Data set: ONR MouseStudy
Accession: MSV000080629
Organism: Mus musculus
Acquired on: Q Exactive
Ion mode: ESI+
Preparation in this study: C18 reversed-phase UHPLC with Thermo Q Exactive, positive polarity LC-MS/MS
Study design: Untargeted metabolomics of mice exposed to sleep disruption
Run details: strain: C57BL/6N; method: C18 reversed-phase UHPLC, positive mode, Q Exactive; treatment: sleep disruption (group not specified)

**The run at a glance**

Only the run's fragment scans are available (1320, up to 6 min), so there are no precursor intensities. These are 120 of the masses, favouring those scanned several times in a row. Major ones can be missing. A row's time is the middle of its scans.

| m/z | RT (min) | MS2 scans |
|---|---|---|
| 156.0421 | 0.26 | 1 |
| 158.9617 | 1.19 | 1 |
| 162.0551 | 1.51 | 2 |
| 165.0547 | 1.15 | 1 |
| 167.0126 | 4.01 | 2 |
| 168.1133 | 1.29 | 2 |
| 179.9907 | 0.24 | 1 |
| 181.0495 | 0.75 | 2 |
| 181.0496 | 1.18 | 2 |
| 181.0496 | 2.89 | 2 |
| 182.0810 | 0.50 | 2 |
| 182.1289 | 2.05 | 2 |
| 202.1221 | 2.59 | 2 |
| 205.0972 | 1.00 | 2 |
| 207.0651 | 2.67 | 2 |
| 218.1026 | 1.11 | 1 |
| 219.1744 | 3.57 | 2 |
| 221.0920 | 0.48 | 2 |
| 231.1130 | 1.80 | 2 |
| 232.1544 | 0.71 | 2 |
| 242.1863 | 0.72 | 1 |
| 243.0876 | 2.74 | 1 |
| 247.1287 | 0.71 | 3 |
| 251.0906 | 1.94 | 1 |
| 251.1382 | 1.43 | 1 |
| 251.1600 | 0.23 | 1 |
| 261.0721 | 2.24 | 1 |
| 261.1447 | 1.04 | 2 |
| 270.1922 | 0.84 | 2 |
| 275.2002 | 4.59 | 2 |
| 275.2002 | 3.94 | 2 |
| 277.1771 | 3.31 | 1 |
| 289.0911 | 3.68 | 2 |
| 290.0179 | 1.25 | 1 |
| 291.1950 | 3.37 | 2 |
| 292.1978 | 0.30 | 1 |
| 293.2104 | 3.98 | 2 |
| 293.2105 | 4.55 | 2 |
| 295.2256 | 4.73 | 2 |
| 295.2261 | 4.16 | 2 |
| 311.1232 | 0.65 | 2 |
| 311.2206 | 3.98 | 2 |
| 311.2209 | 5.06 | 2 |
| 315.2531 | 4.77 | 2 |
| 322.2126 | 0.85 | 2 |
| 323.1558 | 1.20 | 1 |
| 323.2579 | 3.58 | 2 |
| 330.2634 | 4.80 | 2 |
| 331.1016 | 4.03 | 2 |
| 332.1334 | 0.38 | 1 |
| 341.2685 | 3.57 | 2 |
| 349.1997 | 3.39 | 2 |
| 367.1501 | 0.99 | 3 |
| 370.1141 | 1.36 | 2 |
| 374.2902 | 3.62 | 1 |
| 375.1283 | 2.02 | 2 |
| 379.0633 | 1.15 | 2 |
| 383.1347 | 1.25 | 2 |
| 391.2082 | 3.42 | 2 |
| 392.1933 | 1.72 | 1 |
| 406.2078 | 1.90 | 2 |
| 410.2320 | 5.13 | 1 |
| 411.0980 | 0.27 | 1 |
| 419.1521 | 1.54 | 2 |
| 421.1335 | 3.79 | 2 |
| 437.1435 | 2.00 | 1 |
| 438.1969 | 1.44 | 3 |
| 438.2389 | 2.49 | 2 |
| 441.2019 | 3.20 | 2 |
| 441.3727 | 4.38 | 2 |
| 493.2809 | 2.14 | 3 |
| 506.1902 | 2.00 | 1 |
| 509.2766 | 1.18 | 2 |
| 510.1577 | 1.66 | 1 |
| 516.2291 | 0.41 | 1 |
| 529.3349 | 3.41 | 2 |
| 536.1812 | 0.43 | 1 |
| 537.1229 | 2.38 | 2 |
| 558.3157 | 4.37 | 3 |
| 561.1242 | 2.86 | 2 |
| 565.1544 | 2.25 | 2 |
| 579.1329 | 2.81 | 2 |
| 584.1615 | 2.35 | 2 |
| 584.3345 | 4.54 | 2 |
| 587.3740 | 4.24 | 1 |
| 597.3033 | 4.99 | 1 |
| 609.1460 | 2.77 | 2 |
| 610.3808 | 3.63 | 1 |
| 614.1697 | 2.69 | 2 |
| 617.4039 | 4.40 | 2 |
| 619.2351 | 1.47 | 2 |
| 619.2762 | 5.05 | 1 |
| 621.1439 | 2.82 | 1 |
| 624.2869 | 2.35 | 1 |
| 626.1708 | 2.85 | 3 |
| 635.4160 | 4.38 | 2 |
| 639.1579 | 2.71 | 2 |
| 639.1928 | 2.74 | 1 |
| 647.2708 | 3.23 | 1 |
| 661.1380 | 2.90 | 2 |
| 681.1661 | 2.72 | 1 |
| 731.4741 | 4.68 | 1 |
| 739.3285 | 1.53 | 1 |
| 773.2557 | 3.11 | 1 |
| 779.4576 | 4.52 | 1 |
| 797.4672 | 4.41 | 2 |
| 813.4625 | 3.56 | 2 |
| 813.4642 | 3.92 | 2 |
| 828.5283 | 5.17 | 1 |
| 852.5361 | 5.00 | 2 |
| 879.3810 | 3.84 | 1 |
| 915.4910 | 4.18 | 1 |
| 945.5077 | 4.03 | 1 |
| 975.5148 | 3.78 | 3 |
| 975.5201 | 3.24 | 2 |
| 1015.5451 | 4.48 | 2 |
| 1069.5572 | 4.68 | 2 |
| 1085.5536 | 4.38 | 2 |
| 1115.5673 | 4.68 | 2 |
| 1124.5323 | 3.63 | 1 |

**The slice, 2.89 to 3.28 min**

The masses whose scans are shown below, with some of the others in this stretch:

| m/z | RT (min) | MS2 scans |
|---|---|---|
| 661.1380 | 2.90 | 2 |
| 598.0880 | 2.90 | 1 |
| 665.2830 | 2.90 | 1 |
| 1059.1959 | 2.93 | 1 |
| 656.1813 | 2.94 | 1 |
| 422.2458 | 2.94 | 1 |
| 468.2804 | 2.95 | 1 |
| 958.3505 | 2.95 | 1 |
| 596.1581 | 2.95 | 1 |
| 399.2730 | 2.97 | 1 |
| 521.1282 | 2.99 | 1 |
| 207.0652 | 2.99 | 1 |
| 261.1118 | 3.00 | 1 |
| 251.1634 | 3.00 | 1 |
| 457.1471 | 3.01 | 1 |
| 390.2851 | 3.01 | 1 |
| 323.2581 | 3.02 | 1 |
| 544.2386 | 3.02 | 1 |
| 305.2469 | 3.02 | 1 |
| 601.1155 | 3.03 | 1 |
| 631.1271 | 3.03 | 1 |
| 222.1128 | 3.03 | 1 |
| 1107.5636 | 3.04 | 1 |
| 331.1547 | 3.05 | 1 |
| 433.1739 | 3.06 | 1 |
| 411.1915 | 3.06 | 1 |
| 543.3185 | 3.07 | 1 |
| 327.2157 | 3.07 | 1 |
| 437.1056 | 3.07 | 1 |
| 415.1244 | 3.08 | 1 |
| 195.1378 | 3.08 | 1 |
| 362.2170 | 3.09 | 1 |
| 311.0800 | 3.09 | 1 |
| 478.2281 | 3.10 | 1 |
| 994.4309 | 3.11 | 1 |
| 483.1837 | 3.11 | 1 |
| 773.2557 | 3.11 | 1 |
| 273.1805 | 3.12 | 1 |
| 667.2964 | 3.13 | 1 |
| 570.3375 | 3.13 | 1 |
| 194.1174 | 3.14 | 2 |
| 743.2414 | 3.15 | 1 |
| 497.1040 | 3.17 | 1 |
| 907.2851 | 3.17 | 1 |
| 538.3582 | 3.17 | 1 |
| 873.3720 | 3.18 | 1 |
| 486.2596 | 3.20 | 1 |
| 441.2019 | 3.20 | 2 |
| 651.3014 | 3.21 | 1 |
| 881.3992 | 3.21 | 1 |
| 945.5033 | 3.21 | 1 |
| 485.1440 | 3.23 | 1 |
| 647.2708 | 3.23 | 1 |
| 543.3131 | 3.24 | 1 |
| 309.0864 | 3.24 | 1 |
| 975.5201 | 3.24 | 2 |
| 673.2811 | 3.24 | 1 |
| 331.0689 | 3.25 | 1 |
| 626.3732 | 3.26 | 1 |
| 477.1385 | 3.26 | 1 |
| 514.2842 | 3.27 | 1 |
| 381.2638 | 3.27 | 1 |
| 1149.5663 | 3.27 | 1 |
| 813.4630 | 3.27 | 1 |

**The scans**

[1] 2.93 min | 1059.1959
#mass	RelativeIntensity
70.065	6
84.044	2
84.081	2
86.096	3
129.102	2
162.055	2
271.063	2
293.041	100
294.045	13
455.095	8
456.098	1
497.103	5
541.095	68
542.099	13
Composition C48H44NaO26+; not identified further.
Peak formulas, by exact mass: 293.041: C15H10NaO5+

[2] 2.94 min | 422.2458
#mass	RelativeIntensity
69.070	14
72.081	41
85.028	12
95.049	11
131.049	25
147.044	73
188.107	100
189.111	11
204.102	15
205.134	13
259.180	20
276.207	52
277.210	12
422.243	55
Likely formula C25H31N3O3 ([M+H]+, ion C25H32N3O3+).
Peak formulas, by exact mass: 69.070: C5H9+; 72.081: C4H10N+; 85.028: C4H5O2+; 95.049: C6H7O+; 131.049: C9H7O+; 147.044: C9H7O2+; 188.107: C12H14NO+; 204.102: C12H14NO2+; 205.134: C12H17N2O+; 259.180: C16H23N2O+ (loss of C9H9NO2); 276.207: C16H26N3O+ (loss of C9H6O2); 422.243: C25H32N3O3+ precursor

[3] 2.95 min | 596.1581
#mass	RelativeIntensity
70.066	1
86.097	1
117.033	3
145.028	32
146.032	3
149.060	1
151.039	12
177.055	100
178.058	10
Composition C26H30NO15+; not identified further.
Peak formulas, by exact mass: 145.028: C9H5O2+; 151.039: C8H7O3+; 177.055: C10H9O3+

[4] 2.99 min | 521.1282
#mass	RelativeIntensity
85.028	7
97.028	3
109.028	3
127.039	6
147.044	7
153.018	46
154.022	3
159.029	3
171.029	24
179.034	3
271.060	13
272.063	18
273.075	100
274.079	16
Composition C24H25O13+; not identified further. Class: Flavonoids.
Peak formulas, by exact mass: 85.028: C4H5O2+; 127.039: C6H7O3+; 147.044: C9H7O2+; 153.018: C7H5O4+; 171.029: C7H7O5+; 271.060: C15H11O5+; 273.075: C15H13O5+

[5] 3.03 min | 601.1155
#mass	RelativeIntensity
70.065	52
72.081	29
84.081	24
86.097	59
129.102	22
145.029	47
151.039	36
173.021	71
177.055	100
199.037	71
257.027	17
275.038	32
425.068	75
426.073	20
Small ions: 86.097 C5H12N+, 84.081 C5H10N+, 72.081 C4H10N+, 70.065 C4H8N+. Commonly read as 86.097 (leucine or isoleucine immonium), 84.081 (lysine or pipecolate immonium), 70.065 (proline immonium), though other structures fit.

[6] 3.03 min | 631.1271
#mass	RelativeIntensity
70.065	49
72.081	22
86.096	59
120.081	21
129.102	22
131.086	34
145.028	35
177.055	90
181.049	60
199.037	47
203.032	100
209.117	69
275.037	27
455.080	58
Small ions: 131.086 C10H11+, 120.081 C8H10N+, 86.096 C5H12N+, 72.081 C4H10N+, 70.065 C4H8N+. Commonly read as 120.081 (phenylalanine immonium), 70.065 (proline immonium), though other structures fit.

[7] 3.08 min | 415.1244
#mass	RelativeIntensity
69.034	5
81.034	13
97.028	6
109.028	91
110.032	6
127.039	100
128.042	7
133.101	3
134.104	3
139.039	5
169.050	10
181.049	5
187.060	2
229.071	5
Likely formula C18H22O11 ([M+H]+, ion C18H23O11+).
Peak formulas, by exact mass: 69.034: C4H5O+; 81.034: C5H5O+; 97.028: C5H5O2+; 109.028: C6H5O2+; 127.039: C6H7O3+; 139.039: C7H7O3+; 169.050: C8H9O4+; 181.049: C9H9O4+; 229.071: C10H13O6+ (loss of C8H10O5)

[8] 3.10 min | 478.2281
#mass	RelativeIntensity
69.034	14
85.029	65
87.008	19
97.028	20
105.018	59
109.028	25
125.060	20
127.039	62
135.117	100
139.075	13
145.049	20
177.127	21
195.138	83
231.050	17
Likely formula C21H32O11 ([M+NH4]+, ion C21H36NO11+).
Peak formulas, by exact mass: 69.034: C4H5O+; 85.029: C4H5O2+; 87.008: C3H3O3+; 97.028: C5H5O2+; 105.018: C3H5O4+; 109.028: C6H5O2+; 125.060: C7H9O2+; 127.039: C6H7O3+; 135.117: C10H15+; 139.075: C8H11O2+; 145.049: C6H9O4+; 177.127: C12H17O+; 195.138: C12H19O2+; 231.050: C9H11O7+
Chance of each structure for C21H32O11 [M+NH4]+: CCC=CCC1C(CC(=O)O)CCC1OC1OC(COC(=O)CC(=O)O)C(O)C(O)C1O (in silico) 0.12; not listed 0.88

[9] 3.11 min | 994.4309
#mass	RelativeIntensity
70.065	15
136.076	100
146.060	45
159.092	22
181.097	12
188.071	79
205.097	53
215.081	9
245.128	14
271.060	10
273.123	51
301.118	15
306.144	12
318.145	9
Small ions: 159.092 C10H11N2+, 70.065 C4H8N+. Commonly read as 159.092 (tryptophan immonium), though other structures fit.

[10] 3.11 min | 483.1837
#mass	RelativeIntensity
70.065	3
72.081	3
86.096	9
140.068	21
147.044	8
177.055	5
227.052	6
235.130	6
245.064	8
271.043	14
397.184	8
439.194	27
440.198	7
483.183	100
Elutes with scan 8, and the two masses fit one molecule, C21H32O11, as [M+NH4]+ there and [M+Na]+ here. Without that clue: Precursor loses CO2 to 439.194, C3H2O3 to 397.184. Small ions: 86.096 C5H12N+, 72.081 C4H10N+, 70.065 C4H8N+. Commonly read as 86.096 (leucine or isoleucine immonium), though other structures fit.

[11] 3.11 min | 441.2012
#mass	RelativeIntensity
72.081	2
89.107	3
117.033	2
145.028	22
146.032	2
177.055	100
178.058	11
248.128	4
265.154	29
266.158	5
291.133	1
Neutral formula C24H28N2O6 ([M+H]+); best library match Diferuloyl putrescine, SMILES COc1cc(C=CC(=O)NCCCCNC(=O)C=Cc2ccc(O)c(OC)c2)ccc1O. Class: Phenols.
Peak formulas, by exact mass: 117.033: C8H5O+; 145.028: C9H5O2+; 177.055: C10H9O3+ feruloyl acylium; 248.128: C14H18NO3+ (loss of C10H11NO3); 265.154: C14H21N2O3+ (loss of C10H8O3); 291.133: C15H19N2O4+ (loss of C9H10O2)

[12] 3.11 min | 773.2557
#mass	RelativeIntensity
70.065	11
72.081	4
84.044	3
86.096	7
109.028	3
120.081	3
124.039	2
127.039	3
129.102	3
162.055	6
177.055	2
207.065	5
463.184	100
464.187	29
Small ions: 86.096 C5H12N+, 70.065 C4H8N+.

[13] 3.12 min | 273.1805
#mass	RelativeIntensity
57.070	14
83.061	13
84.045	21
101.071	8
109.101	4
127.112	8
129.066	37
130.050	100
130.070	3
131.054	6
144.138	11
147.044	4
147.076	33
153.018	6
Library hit: CCCCCCCC(=O)NC(CCC(N)=O)C(=O)O; C13H24N2O4; [M+H]+. No standard was run, so an isomer is possible.
Peak formulas, by exact mass: 57.070: C4H9+; 83.061: C4H7N2+ (loss of C9H18O4); 84.045: C4H6NO+ (loss of C9H19NO3); 101.071: C4H9N2O+ (loss of C9H16O3); 109.101: C8H13+ (loss of C5H12N2O4); 127.112: C8H15O+ (loss of C5H10N2O3); 129.066: C5H9N2O2+ (loss of C8H16O2); 130.050: C5H8NO3+ (loss of C8H17NO); 144.138: C8H18NO+ (loss of C5H7NO3); 147.076: C5H11N2O3+ (loss of C8H14O)

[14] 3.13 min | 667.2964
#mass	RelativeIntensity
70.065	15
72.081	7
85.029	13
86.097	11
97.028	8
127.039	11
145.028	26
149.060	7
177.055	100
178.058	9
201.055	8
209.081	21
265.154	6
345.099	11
Small ions: 86.097 C5H12N+, 85.029 C4H5O2+, 72.081 C4H10N+, 70.065 C4H8N+. Commonly read as 70.065 (proline immonium), though other structures fit.

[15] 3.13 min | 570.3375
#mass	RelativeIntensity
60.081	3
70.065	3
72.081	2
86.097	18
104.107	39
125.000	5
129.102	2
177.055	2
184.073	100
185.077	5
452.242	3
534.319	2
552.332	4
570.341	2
Tentatively the lipid LPC 18:1;O3 (C26H52NO10P, [M+H]+).
Peak formulas, by exact mass: 86.097: C5H12N+; 104.107: C5H14NO+; 125.000: C2H6O4P+; 184.073: C5H15NO4P+; 570.341: C26H53NO10P+ precursor

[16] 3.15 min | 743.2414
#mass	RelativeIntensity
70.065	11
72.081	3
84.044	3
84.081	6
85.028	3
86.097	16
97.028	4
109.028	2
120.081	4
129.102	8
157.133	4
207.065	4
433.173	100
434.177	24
Small ions: 86.097 C5H12N+, 84.081 C5H10N+, 70.065 C4H8N+.

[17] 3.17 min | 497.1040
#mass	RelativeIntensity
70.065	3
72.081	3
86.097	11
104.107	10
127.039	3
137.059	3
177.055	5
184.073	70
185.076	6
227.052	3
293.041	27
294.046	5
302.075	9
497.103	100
Ranked ion formulas (unconfirmed): C20H21N2O13+ 0.55. The first would be C20H20N2O13 as [M+H]+. Under C20H21N2O13+: assigned product ions: 293.041 C12H9N2O7+, 227.052 C5H11N2O8+, 177.055 C10H9O3+, 137.059 C8H9O2+, 86.097 C5H12N+, 70.065 C4H8N+.

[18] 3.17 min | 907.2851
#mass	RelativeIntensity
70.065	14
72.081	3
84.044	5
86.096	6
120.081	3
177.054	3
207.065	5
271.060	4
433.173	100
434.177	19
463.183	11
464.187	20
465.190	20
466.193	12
Small ions: 86.096 C5H12N+, 70.065 C4H8N+.

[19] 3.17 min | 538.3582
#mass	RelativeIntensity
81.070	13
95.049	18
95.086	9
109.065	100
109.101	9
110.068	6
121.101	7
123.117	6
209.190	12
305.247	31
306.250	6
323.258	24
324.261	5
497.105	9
Small ions: 123.117 C9H15+, 121.101 C9H13+, 109.101 C8H13+, 95.086 C7H11+, 81.070 C6H9+.

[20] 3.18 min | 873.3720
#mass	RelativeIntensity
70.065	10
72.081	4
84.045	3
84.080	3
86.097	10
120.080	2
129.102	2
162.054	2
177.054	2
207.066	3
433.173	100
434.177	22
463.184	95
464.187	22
Small ions: 86.097 C5H12N+, 70.065 C4H8N+.

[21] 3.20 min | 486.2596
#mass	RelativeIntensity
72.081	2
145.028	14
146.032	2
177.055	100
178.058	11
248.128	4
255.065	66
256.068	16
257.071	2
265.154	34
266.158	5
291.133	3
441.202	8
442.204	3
Ranked ion formulas (unconfirmed): C26H36N3O6+ 0.19.

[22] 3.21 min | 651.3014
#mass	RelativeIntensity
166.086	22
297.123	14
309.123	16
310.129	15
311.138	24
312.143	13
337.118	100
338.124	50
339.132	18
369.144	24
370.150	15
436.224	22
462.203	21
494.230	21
Not annotated.

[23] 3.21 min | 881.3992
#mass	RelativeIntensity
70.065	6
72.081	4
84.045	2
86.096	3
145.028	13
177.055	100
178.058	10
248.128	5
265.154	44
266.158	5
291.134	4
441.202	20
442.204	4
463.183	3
Elutes with scan 11, and together they fit one molecule, C24H28N2O6, as [M+H]+ there and [2M+H]+ here. So this ion is probably C48H57N4O12+.
Peak formulas, by exact mass: 70.065: C4H8N+; 145.028: C9H5O2+; 177.055: C10H9O3+; 248.128: C14H18NO3+; 265.154: C14H21N2O3+; 291.134: C15H19N2O4+; 441.202: C24H29N2O6+

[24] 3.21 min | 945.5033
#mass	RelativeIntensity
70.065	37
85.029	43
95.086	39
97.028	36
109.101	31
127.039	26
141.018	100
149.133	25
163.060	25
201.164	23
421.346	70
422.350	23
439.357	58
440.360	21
Small ions: 149.133 C11H17+, 109.101 C8H13+, 95.086 C7H11+, 85.029 C4H5O2+, 70.065 C4H8N+. Commonly read as 70.065 (proline immonium), though other structures fit.

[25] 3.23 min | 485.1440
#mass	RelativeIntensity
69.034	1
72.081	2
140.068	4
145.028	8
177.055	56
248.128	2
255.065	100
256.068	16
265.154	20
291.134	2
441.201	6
Likely formula C25H24O10 ([M+H]+, ion C25H25O10+). Class: Isoflavonoids.
Peak formulas, by exact mass: 145.028: C9H5O2+; 177.055: C10H9O3+; 255.065: C15H11O4+
Chance of each structure for C25H24O10 [M+H]+: CC=CC(=O)OCC1OC(Oc2ccc3c(=O)c(-c4ccc(O)cc4)coc3c2)C(O)C(O)C1O (in silico) 0.21; not listed 0.79

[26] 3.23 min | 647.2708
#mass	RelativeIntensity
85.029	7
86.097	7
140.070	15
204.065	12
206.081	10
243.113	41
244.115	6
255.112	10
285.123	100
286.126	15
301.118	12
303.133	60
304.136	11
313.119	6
Small ions: 86.097 C5H12N+, 85.029 C4H5O2+.

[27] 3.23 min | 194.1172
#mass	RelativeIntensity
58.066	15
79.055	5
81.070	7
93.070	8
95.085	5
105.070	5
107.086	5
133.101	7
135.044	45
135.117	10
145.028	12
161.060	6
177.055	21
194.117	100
Tentative composition C11H16NO2+.
Peak formulas, by exact mass: 58.066: C3H8N+ (loss of C8H8O2); 79.055: C6H7+ (loss of C5H9NO2); 81.070: C6H9+ (loss of C5H7NO2); 93.070: C7H9+ (loss of C4H7NO2); 95.085: C7H11+ (loss of C4H5NO2); 105.070: C8H9+ (loss of C3H7NO2); 107.086: C8H11+ (loss of C3H5NO2); 133.101: C10H13+ (loss of CH3NO2); 135.044: C8H7O2+ (loss of C3H9N); 135.117: C10H15+ (loss of CHNO2); 194.117: C11H16NO2+ precursor
Chance of each structure for C11H16NO2 [M]+: (4-carboxyphenyl)methyl-trimethylazanium, C[N+](C)(C)Cc1ccc(C(=O)O)cc1 0.16; not listed 0.84

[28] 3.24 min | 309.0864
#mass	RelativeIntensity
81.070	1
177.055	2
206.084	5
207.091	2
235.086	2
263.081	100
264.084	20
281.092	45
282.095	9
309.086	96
Likely Flazin, O=C(O)c1cc2c([nH]c3ccccc32)c(-c2ccc(CO)o2)n1 (C17H12N2O4, [M+H]+).
Peak formulas, by exact mass: 263.081: C16H11N2O2+ (loss of CH2O2); 281.092: C16H13N2O3+ (loss of CO); 309.086: C17H13N2O4+ precursor
Chance of each structure for C17H12N2O4 [M+H]+: Flazin, O=C(O)c1cc2c([nH]c3ccccc32)c(-c2ccc(CO)o2)n1 0.75; not listed 0.25

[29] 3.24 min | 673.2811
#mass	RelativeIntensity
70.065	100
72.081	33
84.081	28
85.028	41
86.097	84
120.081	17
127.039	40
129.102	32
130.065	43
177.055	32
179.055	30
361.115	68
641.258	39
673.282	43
Ranked ion formulas (unconfirmed): C30H45N2O15+ 0.08. Precursor loses CH4O to 641.258. Small ions: 130.065 C9H8N+, 120.081 C8H10N+, 86.097 C5H12N+, 85.028 C4H5O2+, 84.081 C5H10N+, 72.081 C4H10N+, 70.065 C4H8N+. Commonly read as 130.065 (indole methylene), 120.081 (phenylalanine immonium), 86.097 (leucine or isoleucine immonium), though other structures fit.

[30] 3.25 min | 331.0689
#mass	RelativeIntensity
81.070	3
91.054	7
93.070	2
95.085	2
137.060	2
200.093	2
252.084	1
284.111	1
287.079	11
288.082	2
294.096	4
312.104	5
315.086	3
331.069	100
Appears at about the same time as scan 28, and together they fit one molecule, C17H12N2O4, as [M+H]+ there and [M+Na]+ here. That would make the ion C17H12N2NaO4+.

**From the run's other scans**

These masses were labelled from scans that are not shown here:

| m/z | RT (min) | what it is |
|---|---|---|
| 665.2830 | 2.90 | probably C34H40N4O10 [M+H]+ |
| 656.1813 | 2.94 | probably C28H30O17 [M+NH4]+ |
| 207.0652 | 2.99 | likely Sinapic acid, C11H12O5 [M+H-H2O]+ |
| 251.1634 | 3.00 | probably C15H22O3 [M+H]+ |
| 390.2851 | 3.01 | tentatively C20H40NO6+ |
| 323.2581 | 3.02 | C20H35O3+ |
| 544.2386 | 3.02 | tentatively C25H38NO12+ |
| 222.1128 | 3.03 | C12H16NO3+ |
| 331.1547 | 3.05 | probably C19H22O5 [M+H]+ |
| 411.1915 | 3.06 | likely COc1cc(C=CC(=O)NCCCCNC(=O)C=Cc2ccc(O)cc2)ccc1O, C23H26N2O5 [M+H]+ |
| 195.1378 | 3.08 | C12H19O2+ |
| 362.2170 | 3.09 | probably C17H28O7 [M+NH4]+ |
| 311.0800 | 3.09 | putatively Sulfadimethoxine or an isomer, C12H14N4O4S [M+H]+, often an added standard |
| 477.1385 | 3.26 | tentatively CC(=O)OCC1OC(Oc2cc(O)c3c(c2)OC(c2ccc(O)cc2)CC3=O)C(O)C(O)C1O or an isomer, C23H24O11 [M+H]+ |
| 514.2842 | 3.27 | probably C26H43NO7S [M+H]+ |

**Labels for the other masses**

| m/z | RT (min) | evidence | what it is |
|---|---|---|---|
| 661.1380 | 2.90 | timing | probably [M+Na]+ of the molecule that gives 656.1813 (C28H30O17) |
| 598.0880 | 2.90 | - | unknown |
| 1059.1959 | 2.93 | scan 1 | C48H44NaO26+ |
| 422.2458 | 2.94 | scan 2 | probably C25H31N3O3 [M+H]+ |
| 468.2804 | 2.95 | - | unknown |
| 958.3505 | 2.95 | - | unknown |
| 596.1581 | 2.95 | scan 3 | C26H30NO15+ |
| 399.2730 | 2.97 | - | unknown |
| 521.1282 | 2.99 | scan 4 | C24H25O13+ |
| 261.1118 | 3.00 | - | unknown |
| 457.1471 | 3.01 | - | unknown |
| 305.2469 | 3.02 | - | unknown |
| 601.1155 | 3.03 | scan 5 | unknown |
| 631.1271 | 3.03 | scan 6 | unknown |
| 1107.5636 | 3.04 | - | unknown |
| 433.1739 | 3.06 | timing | probably [M+Na]+ of the molecule that gives 411.1915 (C23H26N2O5) |
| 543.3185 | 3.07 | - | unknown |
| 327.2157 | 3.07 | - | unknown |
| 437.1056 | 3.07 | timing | probably [M+Na]+ of the molecule that gives 415.1244 (C18H22O11) |
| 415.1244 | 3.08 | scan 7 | probably C18H22O11 [M+H]+ |
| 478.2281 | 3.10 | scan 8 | probably C21H32O11 [M+NH4]+ |
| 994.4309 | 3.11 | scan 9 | unknown |
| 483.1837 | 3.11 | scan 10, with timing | probably [M+Na]+ of the molecule that gives 478.2281 (C21H32O11) |
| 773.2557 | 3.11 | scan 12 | unknown |
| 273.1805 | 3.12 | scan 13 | putatively CCCCCCCC(=O)NC(CCC(N)=O)C(=O)O, C13H24N2O4 [M+H]+ |
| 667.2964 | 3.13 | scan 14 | unknown |
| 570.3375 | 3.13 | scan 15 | tentatively LPC 18:1;O3, C26H52NO10P [M+H]+ |
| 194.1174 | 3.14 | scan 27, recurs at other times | tentatively C11H16NO2+ (perhaps background, or a peak's tail) |
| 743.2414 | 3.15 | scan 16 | unknown |
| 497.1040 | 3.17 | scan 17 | unknown |
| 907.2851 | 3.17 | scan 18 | unknown |
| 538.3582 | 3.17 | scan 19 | unknown |
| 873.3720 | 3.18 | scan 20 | unknown |
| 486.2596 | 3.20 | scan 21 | unknown |
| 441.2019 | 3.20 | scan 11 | putatively Diferuloyl putrescine, C24H28N2O6 [M+H]+ |
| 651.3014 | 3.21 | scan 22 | unknown |
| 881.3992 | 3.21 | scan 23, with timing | probably [2M+H]+ of the molecule that gives 441.2019 (putatively Diferuloyl putrescine) |
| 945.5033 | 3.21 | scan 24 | unknown |
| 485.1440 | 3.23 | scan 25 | probably C25H24O10 [M+H]+ |
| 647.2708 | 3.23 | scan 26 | unknown |
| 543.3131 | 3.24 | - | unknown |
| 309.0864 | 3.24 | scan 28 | likely Flazin, C17H12N2O4 [M+H]+ |
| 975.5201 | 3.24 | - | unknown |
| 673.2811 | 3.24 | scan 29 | unknown |
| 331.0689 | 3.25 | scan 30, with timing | probably [M+Na]+ of the molecule that gives 309.0864 (likely Flazin) |
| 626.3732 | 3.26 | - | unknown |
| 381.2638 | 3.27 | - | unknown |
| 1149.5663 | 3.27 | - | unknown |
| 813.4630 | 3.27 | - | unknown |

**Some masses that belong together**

- At 2.94 min, 2 masses probably come from one molecule, C28H30O17: 656.1813 [M+NH4]+ and 661.1380 [M+Na]+.
- At 3.06 min, 2 masses probably come from one molecule, likely COc1cc(C=CC(=O)NCCCCNC(=O)C=Cc2ccc(O)cc2)ccc1O (C23H26N2O5): 411.1915 [M+H]+ and 433.1739 [M+Na]+.
- At 3.08 min, 2 masses probably come from one molecule, C18H22O11: 415.1244 [M+H]+ and 437.1056 [M+Na]+.
- At 3.10 min, 2 masses probably come from one molecule, C21H32O11: 478.2281 [M+NH4]+ and 483.1837 [M+Na]+.
- At 3.20 min, 2 masses probably come from one molecule, putatively Diferuloyl putrescine (C24H28N2O6): 441.2019 [M+H]+ and 881.3992 [2M+H]+.
- At 3.24 min, 2 masses probably come from one molecule, likely Flazin (C17H12N2O4): 309.0864 [M+H]+ and 331.0689 [M+Na]+.